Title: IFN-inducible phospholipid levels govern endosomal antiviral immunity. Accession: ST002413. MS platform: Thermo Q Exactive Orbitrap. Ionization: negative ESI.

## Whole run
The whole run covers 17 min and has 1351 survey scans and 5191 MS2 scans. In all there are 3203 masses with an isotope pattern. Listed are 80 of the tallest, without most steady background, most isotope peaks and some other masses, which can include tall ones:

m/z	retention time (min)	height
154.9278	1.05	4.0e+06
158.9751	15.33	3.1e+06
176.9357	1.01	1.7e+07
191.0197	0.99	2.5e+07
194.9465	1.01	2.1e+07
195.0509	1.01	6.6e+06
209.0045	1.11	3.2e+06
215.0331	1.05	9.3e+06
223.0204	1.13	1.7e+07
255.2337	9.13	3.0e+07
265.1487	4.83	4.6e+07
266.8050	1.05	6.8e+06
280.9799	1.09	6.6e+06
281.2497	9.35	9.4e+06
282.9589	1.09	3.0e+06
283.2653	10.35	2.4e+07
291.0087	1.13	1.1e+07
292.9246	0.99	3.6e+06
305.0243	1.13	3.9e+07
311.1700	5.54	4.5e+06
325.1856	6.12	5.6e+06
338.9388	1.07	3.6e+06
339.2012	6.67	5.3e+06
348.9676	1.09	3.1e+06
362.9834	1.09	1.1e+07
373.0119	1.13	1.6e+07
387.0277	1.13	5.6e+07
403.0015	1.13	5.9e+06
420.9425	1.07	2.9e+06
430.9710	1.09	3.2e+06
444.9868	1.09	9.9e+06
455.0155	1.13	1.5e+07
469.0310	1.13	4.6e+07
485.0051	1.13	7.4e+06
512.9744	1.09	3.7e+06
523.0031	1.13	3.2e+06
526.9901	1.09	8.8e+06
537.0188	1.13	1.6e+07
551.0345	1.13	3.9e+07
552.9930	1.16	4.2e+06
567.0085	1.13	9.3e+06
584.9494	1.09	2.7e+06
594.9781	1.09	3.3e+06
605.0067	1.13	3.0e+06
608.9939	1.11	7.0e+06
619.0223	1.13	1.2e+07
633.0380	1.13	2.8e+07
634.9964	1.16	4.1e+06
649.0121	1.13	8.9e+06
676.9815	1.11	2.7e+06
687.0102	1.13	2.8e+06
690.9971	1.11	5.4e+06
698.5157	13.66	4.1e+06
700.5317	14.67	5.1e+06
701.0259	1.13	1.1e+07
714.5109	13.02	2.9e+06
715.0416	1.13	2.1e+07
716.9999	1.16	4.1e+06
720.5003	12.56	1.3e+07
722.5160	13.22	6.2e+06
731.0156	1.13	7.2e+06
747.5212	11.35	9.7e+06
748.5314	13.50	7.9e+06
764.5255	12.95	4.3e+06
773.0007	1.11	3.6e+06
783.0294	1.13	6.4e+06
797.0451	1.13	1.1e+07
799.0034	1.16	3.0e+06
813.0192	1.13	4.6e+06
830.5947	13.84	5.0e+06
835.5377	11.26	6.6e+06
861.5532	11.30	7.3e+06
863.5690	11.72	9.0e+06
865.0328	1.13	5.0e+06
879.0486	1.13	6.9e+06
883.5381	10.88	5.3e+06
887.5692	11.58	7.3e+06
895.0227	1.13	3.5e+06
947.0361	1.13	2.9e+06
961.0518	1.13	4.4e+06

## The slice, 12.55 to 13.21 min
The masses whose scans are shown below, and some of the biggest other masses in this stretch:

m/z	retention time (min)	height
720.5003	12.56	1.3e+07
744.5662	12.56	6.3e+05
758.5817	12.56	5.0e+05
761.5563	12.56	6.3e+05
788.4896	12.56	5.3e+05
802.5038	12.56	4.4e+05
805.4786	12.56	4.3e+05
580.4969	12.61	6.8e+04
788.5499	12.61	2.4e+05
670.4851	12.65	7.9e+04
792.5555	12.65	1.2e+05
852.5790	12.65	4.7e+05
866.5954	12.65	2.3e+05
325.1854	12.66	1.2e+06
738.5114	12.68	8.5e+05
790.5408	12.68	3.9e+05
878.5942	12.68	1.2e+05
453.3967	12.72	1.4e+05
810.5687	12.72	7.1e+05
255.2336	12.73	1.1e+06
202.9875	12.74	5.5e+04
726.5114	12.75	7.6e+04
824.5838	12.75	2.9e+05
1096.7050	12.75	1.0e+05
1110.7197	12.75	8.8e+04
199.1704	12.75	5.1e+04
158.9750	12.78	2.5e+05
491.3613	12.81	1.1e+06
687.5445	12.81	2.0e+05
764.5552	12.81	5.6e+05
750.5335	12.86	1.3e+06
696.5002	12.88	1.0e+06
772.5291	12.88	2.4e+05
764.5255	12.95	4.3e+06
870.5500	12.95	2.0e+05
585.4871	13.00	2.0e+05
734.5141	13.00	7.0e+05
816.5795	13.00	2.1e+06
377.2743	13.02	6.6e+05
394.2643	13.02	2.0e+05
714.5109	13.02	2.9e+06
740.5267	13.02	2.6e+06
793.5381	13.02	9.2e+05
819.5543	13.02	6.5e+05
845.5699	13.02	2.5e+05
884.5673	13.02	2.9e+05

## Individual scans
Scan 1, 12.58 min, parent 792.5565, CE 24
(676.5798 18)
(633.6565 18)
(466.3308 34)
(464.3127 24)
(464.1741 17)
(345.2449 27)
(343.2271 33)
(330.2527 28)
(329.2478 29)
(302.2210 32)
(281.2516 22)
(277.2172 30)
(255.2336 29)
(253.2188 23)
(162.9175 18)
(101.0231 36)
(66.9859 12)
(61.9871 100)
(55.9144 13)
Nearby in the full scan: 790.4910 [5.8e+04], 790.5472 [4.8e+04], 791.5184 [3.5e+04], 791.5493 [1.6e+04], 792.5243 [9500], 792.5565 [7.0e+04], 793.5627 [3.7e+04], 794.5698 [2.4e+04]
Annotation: Ion formula probably C45H79NO8P-. This scan alone may not settle the call.

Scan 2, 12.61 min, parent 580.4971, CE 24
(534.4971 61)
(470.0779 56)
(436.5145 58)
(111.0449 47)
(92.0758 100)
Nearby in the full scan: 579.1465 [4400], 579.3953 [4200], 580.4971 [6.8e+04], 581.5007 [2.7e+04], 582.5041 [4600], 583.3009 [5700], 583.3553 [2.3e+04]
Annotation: Ion formula probably C35H66NO5-. Much of the strong signal is not assigned to this ion.

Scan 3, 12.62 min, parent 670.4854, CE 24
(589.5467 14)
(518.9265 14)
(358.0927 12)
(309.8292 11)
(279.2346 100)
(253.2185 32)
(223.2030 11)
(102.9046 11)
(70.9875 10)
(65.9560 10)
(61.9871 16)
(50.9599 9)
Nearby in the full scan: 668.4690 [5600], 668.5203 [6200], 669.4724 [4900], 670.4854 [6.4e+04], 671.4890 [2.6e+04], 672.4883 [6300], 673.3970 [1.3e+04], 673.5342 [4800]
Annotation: Tentative formulas, best first: C37H69NO7P- 0.31. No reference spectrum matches.

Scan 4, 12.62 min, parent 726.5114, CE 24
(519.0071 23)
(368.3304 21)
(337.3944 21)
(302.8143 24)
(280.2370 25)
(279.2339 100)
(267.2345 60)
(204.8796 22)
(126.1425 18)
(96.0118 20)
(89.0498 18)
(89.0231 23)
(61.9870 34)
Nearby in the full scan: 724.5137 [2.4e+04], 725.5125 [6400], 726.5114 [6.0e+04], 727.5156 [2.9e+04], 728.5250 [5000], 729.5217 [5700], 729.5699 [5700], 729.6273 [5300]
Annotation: Ion formula C40H73NO8P-; adduct and structure open.

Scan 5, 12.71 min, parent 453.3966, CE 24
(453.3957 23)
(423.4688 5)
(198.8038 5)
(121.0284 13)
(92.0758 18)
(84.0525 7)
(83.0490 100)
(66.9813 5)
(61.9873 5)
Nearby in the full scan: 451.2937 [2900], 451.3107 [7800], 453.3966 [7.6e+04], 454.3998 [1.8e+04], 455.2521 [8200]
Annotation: Tentative formulas, best first: C22H54N4O3P- 0.21. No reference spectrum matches.

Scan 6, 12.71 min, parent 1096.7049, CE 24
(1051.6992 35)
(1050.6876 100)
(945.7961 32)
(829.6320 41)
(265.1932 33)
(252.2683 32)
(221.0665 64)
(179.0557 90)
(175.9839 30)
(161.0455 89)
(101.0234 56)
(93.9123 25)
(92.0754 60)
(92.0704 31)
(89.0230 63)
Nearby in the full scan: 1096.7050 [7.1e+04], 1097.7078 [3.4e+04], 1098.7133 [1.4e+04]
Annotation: Ion formula probably C55H102NO20-.

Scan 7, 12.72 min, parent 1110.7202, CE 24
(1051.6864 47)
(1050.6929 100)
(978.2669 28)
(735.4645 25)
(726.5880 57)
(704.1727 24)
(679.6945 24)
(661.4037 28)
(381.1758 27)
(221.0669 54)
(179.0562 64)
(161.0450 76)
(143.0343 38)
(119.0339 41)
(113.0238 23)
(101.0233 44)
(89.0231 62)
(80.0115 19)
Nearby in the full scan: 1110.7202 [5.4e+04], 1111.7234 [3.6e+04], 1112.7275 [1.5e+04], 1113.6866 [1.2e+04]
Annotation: Ion formula C56H104NO20-; adduct and structure open.

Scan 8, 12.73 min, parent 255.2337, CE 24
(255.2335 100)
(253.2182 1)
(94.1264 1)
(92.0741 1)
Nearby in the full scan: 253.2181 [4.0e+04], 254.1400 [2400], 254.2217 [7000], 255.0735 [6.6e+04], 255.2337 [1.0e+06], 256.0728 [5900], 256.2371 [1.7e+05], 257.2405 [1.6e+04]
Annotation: Ion formula probably C16H31O2-. This scan alone may not settle the call.

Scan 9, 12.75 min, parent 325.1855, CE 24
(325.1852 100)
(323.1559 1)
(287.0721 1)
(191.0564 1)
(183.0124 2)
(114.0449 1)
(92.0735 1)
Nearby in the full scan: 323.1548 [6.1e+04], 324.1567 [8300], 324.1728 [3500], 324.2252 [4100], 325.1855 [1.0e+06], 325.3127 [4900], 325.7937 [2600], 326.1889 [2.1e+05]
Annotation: Likely formula C18H30O3S ([M-H]-, ion C18H29O3S-).

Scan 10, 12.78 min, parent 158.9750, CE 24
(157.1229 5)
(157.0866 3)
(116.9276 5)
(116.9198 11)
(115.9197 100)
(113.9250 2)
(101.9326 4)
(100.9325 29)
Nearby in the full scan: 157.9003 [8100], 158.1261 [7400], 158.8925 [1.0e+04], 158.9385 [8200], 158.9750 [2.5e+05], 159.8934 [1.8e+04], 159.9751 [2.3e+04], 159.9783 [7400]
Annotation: Reads as inorganic or metal-containing ion. (p = 0.80)

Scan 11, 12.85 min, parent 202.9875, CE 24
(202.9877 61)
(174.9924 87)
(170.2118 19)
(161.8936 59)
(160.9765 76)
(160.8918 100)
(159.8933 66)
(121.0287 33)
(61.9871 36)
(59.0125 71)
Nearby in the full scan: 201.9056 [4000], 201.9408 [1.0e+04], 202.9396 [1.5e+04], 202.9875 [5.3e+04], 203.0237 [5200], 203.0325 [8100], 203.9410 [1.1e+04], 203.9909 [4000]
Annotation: Reads as inorganic or metal-containing ion. (p = 0.80)

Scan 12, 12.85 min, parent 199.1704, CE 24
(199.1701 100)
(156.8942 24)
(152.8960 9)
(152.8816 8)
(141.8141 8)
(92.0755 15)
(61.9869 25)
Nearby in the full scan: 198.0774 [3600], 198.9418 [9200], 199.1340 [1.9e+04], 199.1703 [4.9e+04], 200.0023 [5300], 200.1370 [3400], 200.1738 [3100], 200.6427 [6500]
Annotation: Reads as inorganic or metal-containing ion. This scan alone may not settle the call. (p = 0.78)

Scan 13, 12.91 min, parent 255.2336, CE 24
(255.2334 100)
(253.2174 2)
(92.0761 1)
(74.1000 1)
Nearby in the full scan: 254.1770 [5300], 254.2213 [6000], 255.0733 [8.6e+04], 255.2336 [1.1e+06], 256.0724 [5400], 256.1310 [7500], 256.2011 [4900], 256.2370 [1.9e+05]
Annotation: Ion formula probably C16H31O2-. This scan alone may not settle the call.

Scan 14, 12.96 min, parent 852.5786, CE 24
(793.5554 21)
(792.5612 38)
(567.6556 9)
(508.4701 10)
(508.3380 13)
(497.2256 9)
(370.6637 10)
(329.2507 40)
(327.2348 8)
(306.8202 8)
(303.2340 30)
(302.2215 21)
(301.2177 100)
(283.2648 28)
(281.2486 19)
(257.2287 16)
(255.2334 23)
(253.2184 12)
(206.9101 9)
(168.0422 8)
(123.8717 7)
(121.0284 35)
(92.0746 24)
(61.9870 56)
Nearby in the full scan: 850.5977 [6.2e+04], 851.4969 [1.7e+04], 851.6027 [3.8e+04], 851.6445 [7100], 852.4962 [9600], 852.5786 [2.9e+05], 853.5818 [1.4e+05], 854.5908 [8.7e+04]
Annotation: Ion formula C47H83NO10P-; adduct and structure open.

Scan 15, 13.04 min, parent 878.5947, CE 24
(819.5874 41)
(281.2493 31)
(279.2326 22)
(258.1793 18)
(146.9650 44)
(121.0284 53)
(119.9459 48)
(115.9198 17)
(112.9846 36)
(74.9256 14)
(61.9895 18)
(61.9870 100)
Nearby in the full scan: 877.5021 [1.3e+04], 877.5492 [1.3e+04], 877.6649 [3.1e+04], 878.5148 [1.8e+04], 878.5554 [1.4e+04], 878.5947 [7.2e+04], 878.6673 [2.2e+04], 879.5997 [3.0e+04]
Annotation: Ion formula probably C49H85NO10P-. This scan alone may not settle the call.

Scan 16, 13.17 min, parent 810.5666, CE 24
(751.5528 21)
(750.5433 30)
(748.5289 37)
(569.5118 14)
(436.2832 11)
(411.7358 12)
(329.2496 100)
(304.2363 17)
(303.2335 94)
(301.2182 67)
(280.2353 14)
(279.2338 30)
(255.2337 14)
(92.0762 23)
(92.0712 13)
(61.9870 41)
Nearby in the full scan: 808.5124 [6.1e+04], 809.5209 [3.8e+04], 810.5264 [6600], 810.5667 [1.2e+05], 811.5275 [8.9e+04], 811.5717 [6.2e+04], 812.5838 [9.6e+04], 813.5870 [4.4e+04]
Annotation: Ion formula C45H81NO9P-; adduct and structure open. (p = 0.96).
Peaks: 92.0712 C3H10NO2-; 255.2337 C16H31O2-; 279.2338 C18H31O2-; 301.2182 C20H29O2-; 303.2335 C20H31O2-; 329.2496 C22H33O2-; 436.2832 C21H43NO6P-; 569.5118 C42H65-; 748.5289 C43H75NO7P-; 751.5528 C43H78NO7P-•

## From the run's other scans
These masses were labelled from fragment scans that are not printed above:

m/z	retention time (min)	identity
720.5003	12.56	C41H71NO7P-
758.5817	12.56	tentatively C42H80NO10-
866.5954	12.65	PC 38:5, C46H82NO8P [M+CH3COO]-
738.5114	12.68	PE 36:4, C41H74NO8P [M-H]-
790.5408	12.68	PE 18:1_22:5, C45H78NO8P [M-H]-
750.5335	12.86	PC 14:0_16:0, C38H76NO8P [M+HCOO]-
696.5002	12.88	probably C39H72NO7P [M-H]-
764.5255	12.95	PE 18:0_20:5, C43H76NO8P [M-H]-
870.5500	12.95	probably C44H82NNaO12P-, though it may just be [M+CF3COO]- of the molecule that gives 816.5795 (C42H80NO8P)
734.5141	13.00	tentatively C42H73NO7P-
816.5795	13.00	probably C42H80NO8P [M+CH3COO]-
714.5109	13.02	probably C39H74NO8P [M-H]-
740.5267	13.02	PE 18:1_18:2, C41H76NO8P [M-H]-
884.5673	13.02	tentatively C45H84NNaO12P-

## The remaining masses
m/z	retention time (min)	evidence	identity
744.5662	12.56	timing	probably [M+HCOO]- of the molecule that gives 758.5817 (tentatively C40H77NO8)
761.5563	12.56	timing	probably [M+NO3]- of the molecule that gives 758.5817 (tentatively C40H77NO8)
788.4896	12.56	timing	probably [M-H+HCOONa]- of the molecule that gives 720.5003 (C41H72NO7P)
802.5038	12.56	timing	probably [M-H+CH3COONa]- of the molecule that gives 720.5003 (C41H72NO7P)
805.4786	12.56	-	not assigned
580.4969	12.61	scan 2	tentatively C35H66NO5- (the spectrum may be mixed)
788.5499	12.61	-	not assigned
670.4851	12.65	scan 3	not assigned
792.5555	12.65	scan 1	tentatively C45H79NO8P-
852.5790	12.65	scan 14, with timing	probably [M+HCOO]- of the molecule that gives 866.5954 (PC 38:5)
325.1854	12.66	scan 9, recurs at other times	probably C18H30O3S [M-H]- (perhaps background, or a peak's tail)
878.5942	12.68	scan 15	tentatively C49H85NO10P-
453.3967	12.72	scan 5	not assigned
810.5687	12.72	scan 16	C45H81NO9P-
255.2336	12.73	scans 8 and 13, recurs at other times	tentatively C16H31O2- (perhaps background, or a peak's tail)
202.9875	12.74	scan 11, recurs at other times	probably an inorganic or metal-containing ion (perhaps background, or a peak's tail)
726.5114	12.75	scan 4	probably C40H73NO8P-
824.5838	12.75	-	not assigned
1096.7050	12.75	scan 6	tentatively C55H102NO20-
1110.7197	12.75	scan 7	probably C56H104NO20-
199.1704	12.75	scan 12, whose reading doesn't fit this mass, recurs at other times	not assigned (perhaps background, or a peak's tail)
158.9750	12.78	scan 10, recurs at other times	probably an inorganic or metal-containing ion (perhaps background, or a peak's tail)
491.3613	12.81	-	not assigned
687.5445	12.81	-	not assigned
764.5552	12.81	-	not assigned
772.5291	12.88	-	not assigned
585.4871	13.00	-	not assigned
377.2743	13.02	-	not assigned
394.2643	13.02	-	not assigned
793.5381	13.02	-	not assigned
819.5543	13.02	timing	probably [M+NO3]- of the molecule that gives 816.5795 (C42H80NO8P)
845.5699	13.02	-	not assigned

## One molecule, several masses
- At 12.56 min, 3 masses probably come from one molecule, C41H72NO7P: 720.5003 [M-H]-, 788.4896 [M-H+HCOONa]- and 802.5038 [M-H+CH3COONa]-.
- At 12.56 min, 3 masses probably come from one molecule, C40H77NO8: 758.5817 [M+CH3COO]-, 744.5662 [M+HCOO]- and 761.5563 [M+NO3]-.
- At 12.65 min, 2 masses probably come from one molecule, PC 38:5 (C46H82NO8P): 866.5954 [M+CH3COO]- and 852.5790 [M+HCOO]-.
- At 13.00 min, 2 masses probably come from one molecule, C42H80NO8P: 816.5795 [M+CH3COO]- and 819.5543 [M+NO3]-.